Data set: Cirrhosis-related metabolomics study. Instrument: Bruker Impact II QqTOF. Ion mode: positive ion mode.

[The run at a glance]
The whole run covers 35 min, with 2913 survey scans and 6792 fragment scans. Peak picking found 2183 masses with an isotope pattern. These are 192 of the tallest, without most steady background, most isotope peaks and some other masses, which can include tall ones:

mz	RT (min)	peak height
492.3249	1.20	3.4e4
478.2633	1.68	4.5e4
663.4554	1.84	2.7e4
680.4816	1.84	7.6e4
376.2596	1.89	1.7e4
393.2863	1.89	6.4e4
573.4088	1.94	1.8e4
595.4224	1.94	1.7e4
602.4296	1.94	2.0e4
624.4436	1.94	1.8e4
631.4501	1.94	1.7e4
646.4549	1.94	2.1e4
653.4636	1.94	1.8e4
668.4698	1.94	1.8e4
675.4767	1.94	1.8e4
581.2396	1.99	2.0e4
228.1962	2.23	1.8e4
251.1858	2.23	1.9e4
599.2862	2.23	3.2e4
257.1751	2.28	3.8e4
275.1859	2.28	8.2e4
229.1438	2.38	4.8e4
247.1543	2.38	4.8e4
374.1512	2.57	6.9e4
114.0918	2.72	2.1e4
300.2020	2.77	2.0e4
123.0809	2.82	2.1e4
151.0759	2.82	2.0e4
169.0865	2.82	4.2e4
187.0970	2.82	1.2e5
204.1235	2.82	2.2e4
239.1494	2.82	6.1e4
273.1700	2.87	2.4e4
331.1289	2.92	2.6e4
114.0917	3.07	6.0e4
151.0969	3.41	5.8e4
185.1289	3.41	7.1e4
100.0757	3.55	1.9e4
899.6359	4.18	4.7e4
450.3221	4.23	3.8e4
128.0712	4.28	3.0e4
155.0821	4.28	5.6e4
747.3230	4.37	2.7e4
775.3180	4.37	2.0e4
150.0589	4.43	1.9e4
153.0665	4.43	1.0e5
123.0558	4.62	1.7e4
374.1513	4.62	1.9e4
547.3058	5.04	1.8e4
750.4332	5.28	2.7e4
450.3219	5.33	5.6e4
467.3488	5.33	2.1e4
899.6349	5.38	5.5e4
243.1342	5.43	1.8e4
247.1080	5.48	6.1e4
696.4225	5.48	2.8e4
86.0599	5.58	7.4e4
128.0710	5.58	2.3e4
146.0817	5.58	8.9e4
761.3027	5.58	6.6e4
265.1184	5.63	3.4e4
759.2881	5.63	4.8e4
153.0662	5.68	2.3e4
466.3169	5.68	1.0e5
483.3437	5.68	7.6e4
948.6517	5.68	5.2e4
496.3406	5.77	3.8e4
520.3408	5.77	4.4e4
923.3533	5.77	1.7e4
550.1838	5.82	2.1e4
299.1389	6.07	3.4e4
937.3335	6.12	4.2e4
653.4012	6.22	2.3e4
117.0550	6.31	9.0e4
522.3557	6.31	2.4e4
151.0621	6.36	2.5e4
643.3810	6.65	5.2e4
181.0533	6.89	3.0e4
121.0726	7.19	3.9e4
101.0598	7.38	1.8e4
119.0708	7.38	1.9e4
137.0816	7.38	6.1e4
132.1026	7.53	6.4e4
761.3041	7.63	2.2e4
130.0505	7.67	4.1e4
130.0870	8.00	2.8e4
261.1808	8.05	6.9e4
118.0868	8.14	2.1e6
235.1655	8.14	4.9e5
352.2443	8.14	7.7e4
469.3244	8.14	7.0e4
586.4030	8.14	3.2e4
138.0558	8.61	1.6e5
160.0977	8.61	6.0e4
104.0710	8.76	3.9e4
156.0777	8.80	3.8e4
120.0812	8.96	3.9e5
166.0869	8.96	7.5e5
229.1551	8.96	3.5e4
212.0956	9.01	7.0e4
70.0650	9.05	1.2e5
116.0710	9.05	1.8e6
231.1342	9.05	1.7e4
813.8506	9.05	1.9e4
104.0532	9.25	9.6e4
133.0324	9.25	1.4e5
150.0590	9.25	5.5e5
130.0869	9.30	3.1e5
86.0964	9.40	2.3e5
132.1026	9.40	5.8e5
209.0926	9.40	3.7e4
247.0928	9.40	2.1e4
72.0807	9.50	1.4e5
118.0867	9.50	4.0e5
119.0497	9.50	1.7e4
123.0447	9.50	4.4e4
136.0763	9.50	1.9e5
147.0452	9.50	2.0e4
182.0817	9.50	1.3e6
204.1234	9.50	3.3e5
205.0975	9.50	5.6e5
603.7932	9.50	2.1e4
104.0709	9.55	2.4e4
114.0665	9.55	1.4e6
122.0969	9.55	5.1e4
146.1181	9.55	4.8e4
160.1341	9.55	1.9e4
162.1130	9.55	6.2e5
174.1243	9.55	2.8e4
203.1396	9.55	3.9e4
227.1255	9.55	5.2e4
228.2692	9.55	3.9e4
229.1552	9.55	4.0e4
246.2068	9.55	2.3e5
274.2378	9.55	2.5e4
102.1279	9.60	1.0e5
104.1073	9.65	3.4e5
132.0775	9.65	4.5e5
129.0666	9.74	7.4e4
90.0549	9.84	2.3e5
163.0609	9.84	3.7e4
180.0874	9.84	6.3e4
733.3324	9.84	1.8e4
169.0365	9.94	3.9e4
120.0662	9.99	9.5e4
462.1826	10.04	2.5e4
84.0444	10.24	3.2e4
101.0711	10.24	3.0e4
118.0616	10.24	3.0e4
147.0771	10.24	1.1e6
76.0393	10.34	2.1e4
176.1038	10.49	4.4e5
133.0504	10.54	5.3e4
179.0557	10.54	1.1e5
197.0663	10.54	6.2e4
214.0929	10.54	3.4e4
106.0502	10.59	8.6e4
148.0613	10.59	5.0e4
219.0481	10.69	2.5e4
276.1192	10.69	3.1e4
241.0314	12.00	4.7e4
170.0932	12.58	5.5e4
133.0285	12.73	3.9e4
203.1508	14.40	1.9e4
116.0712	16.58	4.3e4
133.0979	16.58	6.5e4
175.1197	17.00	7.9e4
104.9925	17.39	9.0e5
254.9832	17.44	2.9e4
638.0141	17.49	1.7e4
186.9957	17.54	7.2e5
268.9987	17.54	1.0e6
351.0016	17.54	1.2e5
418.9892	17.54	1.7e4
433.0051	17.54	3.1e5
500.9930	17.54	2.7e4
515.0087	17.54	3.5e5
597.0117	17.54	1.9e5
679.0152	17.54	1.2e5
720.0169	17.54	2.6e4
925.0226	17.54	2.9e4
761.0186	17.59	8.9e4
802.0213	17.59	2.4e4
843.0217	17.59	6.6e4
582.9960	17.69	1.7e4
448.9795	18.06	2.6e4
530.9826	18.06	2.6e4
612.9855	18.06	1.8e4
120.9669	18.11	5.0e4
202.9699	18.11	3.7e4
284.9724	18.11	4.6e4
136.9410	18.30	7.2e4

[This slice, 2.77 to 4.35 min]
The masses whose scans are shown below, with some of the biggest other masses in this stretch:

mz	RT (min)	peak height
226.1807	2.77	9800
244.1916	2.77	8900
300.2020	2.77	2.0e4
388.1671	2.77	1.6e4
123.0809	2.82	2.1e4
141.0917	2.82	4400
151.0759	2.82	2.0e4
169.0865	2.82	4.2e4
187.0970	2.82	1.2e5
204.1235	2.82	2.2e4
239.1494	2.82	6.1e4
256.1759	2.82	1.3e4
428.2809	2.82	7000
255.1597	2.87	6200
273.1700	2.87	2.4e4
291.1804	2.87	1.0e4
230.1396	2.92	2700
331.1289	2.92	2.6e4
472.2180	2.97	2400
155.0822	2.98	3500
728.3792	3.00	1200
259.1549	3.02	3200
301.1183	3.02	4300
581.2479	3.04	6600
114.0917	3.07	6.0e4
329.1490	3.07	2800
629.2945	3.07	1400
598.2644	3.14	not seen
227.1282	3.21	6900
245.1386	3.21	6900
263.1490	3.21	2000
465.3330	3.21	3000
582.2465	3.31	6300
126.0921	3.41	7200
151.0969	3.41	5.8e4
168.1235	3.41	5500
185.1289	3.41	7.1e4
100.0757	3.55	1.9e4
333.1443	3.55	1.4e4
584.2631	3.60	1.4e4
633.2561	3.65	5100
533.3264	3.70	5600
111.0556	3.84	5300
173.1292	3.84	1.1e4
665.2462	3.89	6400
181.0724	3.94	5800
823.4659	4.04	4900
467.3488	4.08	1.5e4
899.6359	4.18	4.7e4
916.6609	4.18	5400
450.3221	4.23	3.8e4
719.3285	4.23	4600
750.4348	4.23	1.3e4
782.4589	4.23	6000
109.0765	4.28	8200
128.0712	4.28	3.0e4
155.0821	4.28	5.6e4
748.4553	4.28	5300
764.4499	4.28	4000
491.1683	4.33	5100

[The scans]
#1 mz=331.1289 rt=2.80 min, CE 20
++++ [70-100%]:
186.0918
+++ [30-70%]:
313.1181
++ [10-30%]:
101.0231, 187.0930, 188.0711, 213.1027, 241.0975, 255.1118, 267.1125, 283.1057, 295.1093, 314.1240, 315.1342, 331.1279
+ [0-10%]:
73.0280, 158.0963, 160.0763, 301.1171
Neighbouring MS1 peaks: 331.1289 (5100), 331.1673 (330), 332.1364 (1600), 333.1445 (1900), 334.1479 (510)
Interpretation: Tentative composition C17H19N2O5+.
Annotated peaks: 331.1279: C17H19N2O5+ precursor; 313.1181: C17H17N2O4+ loss of H2O; 301.1171: C16H17N2O4+ loss of CH2O; 295.1093: C17H15N2O3+ loss of 2 H2O; 267.1125: C16H15N2O2+ loss of CH2O2 + H2O; 255.1118: C15H15N2O2+ loss of C2H4O3; 241.0975: C14H13N2O2+ loss of C3H6O3; 213.1027: C13H13N2O+ loss of C4H6O4; 188.0711: C11H10NO2+ loss of C6H9NO3; 186.0918: C12H12NO+ loss of C5H7NO4; 160.0763: C10H10NO+ loss of C7H9NO4; 158.0963: C11H12N+ loss of C6H7NO5; 101.0231: C4H5O3+; 73.0280: C3H5O2+

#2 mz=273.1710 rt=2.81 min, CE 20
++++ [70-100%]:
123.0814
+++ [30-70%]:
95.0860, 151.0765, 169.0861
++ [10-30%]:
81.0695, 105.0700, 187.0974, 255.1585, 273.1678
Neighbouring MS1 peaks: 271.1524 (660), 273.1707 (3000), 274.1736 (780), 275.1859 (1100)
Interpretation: The ion is C14H25O5+.
Annotated peaks: 273.1678: C14H25O5+ precursor; 255.1585: C14H23O4+ loss of H2O; 187.0974: C9H15O4+ loss of C5H10O; 169.0861: C9H13O3+ loss of C5H12O2; 123.0814: C8H11O+ loss of C6H14O4; 105.0700: C8H9+; 95.0860: C7H11+ loss of C7H14O5; 81.0695: C6H9+ loss of C8H16O5

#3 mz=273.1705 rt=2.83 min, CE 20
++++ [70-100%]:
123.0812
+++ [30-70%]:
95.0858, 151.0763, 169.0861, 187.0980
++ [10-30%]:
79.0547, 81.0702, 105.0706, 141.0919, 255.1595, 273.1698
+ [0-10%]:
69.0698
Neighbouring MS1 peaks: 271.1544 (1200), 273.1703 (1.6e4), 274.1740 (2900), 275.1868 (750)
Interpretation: The ion is C14H25O5+.
Annotated peaks: 273.1698: C14H25O5+ precursor; 255.1595: C14H23O4+ loss of H2O; 187.0980: C9H15O4+ loss of C5H10O; 169.0861: C9H13O3+ loss of C5H12O2; 141.0919: C8H13O2+ loss of C6H12O3; 123.0812: C8H11O+ loss of C6H14O4; 105.0706: C8H9+; 95.0858: C7H11+ loss of C7H14O5; 81.0702: C6H9+ loss of C8H16O5; 79.0547: C6H7+ loss of C8H18O5; 69.0698: C5H9+

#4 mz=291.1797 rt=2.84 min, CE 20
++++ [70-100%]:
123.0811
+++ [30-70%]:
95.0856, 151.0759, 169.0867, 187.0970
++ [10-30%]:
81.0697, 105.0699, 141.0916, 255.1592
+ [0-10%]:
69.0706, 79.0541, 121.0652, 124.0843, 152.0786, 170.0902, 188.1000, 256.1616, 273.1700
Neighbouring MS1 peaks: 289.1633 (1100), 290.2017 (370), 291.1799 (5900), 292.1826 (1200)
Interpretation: Likely formula C14H26O6 ([M+H]+, ion C14H27O6+).
Annotated peaks: 273.1700: C14H25O5+ loss of H2O; 255.1592: C14H23O4+ loss of 2 H2O; 187.0970: C9H15O4+ loss of C5H12O2; 151.0759: C9H11O2+; 141.0916: C8H13O2+ loss of C6H14O4; 123.0811: C8H11O+; 105.0699: C8H9+; 95.0856: C7H11+ loss of C7H16O6; 81.0697: C6H9+; 79.0541: C6H7+

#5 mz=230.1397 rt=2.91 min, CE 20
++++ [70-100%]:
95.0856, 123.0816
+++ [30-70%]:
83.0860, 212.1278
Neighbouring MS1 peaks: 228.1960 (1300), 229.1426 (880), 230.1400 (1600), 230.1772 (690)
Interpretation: Likely formula C11H19NO4 ([M+H]+, ion C11H20NO4+).
Annotated peaks: 212.1278: C11H18NO3+ loss of H2O; 123.0816: C8H11O+ loss of C3H9NO3; 95.0856: C7H11+ loss of C4H9NO4; 83.0860: C6H11+ loss of C5H9NO4

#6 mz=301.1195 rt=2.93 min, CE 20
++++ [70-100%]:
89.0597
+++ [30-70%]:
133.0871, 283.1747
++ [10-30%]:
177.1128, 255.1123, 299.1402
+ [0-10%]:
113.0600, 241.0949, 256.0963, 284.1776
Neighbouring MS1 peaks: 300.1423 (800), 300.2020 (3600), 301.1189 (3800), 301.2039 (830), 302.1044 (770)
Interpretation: The ion is C16H17N2O4+. A better scan would help confirm this.

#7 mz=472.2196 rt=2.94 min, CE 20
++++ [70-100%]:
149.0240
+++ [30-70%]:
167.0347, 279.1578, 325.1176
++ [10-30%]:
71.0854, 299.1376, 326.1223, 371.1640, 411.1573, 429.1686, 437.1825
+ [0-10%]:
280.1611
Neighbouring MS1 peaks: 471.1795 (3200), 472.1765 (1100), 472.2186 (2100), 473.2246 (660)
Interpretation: Tentative composition C22H34NO10+.
Annotated peaks: 437.1825: C22H29O9+ loss of H2O + NH3; 279.1578: C16H23O4+ loss of C6H11NO6; 167.0347: C8H7O4+; 149.0240: C8H5O3+; 71.0854: C5H11+

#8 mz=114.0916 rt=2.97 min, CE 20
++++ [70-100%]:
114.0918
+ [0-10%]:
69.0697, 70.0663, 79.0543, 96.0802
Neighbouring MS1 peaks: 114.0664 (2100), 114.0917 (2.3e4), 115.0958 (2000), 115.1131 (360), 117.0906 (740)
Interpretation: Likely formula C6H11NO ([M+H]+, ion C6H12NO+).
Candidates for C6H13NO2 [M+H-H2O]+, with the chance of each: Aminocaproic acid, NCCCCCC(=O)O, p=8%; Leucine, CC(C)CC(N)C(=O)O, p=3%; not listed, p=89%
Annotated peaks: 114.0918: C6H12NO+ precursor; 96.0802: C6H10N+ loss of H2O; 79.0543: C6H7+ loss of H2O + NH3; 70.0663: C4H8N+ loss of C2H4O; 69.0697: C5H9+ loss of CH3NO

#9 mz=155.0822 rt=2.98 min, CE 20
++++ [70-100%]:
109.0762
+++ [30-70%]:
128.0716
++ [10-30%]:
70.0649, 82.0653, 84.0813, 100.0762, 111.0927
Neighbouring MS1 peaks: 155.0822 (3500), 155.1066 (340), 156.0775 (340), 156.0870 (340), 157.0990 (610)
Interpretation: Likely 1-(cyanomethyl)pyrrolidine-2-carboxylic acid, N#CCN1CCCC1C(=O)O (C7H10N2O2, [M+H]+). Likely class: Carboxylic acids and derivatives.
Candidates for C7H10N2O2 [M+H]+, with the chance of each: 1-(cyanomethyl)pyrrolidine-2-carboxylic acid, N#CCN1CCCC1C(=O)O, p=71%; not listed, p=29%
Annotated peaks: 128.0716: C6H10NO2+ loss of HCN; 111.0927: C6H11N2+ loss of CO2; 109.0762: C6H9N2+ loss of CH2O2; 100.0762: C5H10NO+ loss of C2HNO; 84.0813: C5H10N+ loss of C2HNO2; 82.0653: C5H8N+ loss of C2H3NO2; 70.0649: C4H8N+ pyrrolinium (proline/pyrrolidine immonium)

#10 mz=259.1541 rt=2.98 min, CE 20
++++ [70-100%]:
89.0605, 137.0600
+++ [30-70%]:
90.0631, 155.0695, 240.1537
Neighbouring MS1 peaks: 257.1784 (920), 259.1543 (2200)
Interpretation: The ion is C13H23O5+. A better scan would help confirm this.
Annotated peaks: 155.0695: C8H11O3+ loss of C5H12O2; 137.0600: C8H9O2+; 89.0605: C4H9O2+ loss of C9H14O3

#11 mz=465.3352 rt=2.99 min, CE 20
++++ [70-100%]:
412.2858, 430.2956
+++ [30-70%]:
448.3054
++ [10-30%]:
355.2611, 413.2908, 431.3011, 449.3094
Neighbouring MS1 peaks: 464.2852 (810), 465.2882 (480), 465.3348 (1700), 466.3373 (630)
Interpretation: Likely formula C26H41NO5 ([M+NH4]+, ion C26H45N2O5+). Likely class: Steroids and steroid derivatives.
Annotated peaks: 448.3054: C26H42NO5+ loss of NH3; 430.2956: C26H40NO4+ loss of H2O + NH3; 412.2858: C26H38NO3+ loss of 2 H2O + NH3

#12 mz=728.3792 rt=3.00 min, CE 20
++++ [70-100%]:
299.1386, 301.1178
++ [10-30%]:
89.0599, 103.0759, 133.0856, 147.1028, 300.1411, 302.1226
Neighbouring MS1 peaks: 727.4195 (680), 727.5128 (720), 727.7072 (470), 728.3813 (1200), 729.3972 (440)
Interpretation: Small ions: 89.0599 C4H9O2+. Often a marker: 89.0599 (polyethylene glycol unit); isomers are possible. Tentative formulas, best first: C36H59NO12P+ 0.20; C43H54NO9+ 0.09. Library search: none. The spectrum may be mixed.

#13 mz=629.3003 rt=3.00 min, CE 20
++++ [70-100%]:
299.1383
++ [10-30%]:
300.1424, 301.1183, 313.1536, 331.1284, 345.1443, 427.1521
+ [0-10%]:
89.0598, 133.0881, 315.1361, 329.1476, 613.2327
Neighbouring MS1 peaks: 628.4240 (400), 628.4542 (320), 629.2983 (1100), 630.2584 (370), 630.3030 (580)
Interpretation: Small ions: 89.0598 C4H9O2+. Formula: undetermined. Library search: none.

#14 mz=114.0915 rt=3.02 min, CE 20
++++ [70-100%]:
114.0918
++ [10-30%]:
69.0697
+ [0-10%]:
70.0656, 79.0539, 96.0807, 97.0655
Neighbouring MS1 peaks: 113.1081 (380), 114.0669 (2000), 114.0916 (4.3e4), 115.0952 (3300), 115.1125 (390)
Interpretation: The ion is C6H12NO+.
Annotated peaks: 114.0918: C6H12NO+ precursor; 97.0655: C6H9O+ loss of NH3; 96.0807: C6H10N+ loss of H2O; 79.0539: C6H7+ loss of H2O + NH3; 70.0656: C4H8N+ loss of C2H4O; 69.0697: C5H9+ loss of CH3NO

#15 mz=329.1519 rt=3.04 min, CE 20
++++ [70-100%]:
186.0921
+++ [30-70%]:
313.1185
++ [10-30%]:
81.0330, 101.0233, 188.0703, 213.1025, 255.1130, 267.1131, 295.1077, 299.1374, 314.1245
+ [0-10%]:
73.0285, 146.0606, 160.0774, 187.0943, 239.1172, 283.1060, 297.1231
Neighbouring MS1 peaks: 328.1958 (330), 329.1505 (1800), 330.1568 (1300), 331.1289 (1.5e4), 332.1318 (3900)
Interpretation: Small ions: 73.0285 C3H5O2+. Formula: undetermined. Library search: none.

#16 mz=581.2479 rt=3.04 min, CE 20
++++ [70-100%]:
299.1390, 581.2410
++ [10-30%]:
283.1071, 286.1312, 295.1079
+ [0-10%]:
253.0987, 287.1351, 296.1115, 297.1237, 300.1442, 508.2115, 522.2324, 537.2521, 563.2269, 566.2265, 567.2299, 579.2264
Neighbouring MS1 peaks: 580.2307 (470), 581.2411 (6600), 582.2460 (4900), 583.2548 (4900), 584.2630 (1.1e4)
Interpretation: Tentative formulas, best first: C29H38N2NaO9+ 0.09. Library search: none.

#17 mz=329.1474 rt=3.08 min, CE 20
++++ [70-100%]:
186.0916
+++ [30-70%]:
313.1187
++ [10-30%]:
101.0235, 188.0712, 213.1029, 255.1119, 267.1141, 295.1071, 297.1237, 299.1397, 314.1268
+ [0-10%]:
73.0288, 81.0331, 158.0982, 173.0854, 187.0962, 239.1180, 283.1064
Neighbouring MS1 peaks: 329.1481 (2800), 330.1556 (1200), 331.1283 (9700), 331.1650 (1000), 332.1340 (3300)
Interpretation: Mass differences fit CH4O to 297.1237. Small ions: 73.0288 C3H5O2+. Formula: undetermined. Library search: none.

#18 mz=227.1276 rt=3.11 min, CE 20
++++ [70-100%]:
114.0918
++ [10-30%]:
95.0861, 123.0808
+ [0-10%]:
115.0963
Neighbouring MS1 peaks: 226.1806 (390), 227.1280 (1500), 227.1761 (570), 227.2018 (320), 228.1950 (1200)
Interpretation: Tentative composition C12H19O4+. A better scan would help confirm this. Much of the strong signal is not assigned to this ion.

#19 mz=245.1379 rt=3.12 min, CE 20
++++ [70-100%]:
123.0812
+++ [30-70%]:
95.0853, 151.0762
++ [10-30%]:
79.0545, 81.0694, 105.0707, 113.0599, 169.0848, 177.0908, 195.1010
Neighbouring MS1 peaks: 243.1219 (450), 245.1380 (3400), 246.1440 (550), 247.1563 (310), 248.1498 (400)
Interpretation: Likely formula C12H20O5 ([M+H]+, ion C12H21O5+).
Annotated peaks: 195.1010: C11H15O3+; 177.0908: C11H13O2+; 151.0762: C9H11O2+; 123.0812: C8H11O+ loss of C4H10O4; 113.0599: C6H9O2+ loss of C6H12O3; 105.0707: C8H9+; 95.0853: C7H11+ loss of C5H10O5; 81.0694: C6H9+ loss of C6H12O5; 79.0545: C6H7+ loss of C6H14O5

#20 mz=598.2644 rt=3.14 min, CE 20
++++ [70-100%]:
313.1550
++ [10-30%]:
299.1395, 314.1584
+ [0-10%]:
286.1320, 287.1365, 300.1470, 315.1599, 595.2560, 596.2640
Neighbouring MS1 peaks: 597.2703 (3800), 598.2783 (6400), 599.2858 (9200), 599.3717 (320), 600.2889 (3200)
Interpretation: Tentative formulas, best first: C32H40NO10+ 0.12. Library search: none.

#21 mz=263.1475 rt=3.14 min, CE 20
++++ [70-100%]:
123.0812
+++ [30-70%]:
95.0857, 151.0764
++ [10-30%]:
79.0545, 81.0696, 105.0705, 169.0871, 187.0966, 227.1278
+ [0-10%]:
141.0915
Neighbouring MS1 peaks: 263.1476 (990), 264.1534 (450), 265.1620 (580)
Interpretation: Mass differences fit 2 H2O to 227.1278. Small ions: 105.0705 C8H9+, 79.0545 C6H7+. Formula: undetermined. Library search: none.

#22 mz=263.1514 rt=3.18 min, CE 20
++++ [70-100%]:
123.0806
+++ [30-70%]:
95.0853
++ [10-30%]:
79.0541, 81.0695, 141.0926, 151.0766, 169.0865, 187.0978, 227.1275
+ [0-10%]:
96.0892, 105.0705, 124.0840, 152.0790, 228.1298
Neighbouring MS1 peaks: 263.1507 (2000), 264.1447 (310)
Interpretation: Likely formula C12H22O6 ([M+H]+, ion C12H23O6+).
Annotated peaks: 227.1275: C12H19O4+ loss of 2 H2O; 187.0978: C9H15O4+ loss of C3H8O2; 169.0865: C9H13O3+; 151.0766: C9H11O2+; 141.0926: C8H13O2+ loss of C4H10O4; 123.0806: C8H11O+; 105.0705: C8H9+; 95.0853: C7H11+ loss of C5H12O6; 81.0695: C6H9+ loss of C6H14O6; 79.0541: C6H7+

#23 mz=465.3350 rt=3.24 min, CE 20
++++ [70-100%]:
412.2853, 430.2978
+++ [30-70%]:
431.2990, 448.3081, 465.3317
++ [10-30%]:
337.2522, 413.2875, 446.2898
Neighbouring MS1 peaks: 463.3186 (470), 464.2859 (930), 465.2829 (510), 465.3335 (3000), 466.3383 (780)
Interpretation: Likely formula C26H41NO5 ([M+NH4]+, ion C26H45N2O5+). Likely class: Steroids and steroid derivatives.
Annotated peaks: 465.3317: C26H45N2O5+ precursor; 448.3081: C26H42NO5+ loss of NH3; 430.2978: C26H40NO4+ loss of H2O + NH3; 412.2853: C26H38NO3+ loss of 2 H2O + NH3

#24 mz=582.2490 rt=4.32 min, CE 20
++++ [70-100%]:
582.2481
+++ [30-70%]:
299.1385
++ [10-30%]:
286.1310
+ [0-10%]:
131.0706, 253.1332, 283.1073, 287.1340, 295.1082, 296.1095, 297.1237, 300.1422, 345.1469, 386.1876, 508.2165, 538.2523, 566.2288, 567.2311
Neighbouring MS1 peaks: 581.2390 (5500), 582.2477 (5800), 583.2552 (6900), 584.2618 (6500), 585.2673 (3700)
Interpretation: Formula: undetermined. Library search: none.

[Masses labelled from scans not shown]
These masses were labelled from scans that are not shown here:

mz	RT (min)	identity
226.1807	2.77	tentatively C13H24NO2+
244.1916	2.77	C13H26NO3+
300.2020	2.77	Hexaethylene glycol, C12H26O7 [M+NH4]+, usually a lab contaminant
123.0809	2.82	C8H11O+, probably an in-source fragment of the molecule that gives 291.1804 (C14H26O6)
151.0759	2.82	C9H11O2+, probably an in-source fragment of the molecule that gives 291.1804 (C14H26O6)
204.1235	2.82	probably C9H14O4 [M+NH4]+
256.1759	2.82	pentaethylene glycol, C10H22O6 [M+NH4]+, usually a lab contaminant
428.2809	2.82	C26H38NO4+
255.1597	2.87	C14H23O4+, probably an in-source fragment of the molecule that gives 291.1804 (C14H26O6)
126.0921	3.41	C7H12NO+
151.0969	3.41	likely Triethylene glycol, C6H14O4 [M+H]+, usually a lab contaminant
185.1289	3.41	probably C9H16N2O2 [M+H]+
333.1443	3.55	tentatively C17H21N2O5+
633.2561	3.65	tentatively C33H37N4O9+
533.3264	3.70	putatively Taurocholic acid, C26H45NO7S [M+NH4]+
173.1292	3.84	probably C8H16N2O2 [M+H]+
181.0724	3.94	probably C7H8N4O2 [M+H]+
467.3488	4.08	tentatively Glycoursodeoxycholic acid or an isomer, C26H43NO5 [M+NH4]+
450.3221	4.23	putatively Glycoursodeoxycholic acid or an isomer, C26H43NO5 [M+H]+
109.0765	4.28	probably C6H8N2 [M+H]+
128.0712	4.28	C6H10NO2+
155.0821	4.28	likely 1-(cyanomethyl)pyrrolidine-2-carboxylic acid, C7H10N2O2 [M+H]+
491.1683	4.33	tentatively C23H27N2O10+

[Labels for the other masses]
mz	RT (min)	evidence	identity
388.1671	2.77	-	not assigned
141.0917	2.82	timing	probably an in-source fragment of the molecule that gives 291.1804 (C14H26O6)
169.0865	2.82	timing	probably [M+H-H2O]+ of the molecule that gives 204.1235 (C9H14O4)
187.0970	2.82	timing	probably [M+H]+ of the molecule that gives 204.1235 (C9H14O4)
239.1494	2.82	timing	probably [M+H]+ of the molecule that gives 256.1759 (pentaethylene glycol), usually a lab contaminant
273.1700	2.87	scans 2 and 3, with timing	probably [M+H-H2O]+ of the molecule that gives 291.1804 (C14H26O6)
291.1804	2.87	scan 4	probably C14H26O6 [M+H]+
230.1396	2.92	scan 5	probably C11H19NO4 [M+H]+
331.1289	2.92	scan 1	tentatively C17H19N2O5+
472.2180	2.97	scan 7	tentatively C22H34NO10+
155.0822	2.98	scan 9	likely 1-(cyanomethyl)pyrrolidine-2-carboxylic acid, C7H10N2O2 [M+H]+
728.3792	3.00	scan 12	not assigned
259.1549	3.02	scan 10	probably C13H23O5+
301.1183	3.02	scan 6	probably C16H17N2O4+
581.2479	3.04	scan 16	not assigned
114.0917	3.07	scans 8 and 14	probably C6H11NO [M+H]+
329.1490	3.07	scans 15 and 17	not assigned
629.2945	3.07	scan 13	not assigned
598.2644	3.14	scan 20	not assigned
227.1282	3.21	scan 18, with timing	probably [M+H-2H2O]+ of the molecule that gives 263.1490 (C12H22O6)
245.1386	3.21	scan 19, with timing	probably [M+H-H2O]+ of the molecule that gives 263.1490 (C12H22O6)
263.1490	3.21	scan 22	probably C12H22O6 [M+H]+
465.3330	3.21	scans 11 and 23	probably C26H41NO5 [M+NH4]+
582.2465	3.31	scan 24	not assigned
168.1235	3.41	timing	probably [M+NH4]+ of the molecule that gives 151.0969 (likely Triethylene glycol), usually a lab contaminant
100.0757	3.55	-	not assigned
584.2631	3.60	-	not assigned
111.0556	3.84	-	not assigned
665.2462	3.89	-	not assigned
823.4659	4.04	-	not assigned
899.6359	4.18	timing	probably [2M+H]+ of the molecule that gives 450.3221 (putatively Glycoursodeoxycholic acid or an isomer)
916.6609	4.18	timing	probably [2M+NH4]+ of the molecule that gives 450.3221 (putatively Glycoursodeoxycholic acid or an isomer)
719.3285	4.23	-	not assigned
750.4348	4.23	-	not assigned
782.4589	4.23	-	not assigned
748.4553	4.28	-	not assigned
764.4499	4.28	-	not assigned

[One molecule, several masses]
- At 2.82 min, 2 masses probably come from one molecule, pentaethylene glycol (C10H22O6), usually a lab contaminant: 256.1759 [M+NH4]+ and 239.1494 [M+H]+.
- At 2.82 min, 3 masses probably come from one molecule, C9H14O4: 204.1235 [M+NH4]+, 187.0970 [M+H]+ and 169.0865 [M+H-H2O]+.
- At 2.87 min, 6 masses probably come from one molecule, C14H26O6: 291.1804 [M+H]+, 273.1700 [M+H-H2O]+, 123.0809 fragment, 141.0917 fragment, 151.0759 fragment and 255.1597 fragment.
- At 3.21 min, 3 masses probably come from one molecule, C12H22O6: 263.1490 [M+H]+, 245.1386 [M+H-H2O]+ and 227.1282 [M+H-2H2O]+.
- At 3.41 min, 2 masses probably come from one molecule, likely Triethylene glycol (C6H14O4), usually a lab contaminant: 151.0969 [M+H]+ and 168.1235 [M+NH4]+.
- At 4.23 min, 3 masses probably come from one molecule, putatively Glycoursodeoxycholic acid or an isomer (C26H43NO5): 450.3221 [M+H]+, 899.6359 [2M+H]+ and 916.6609 [2M+NH4]+.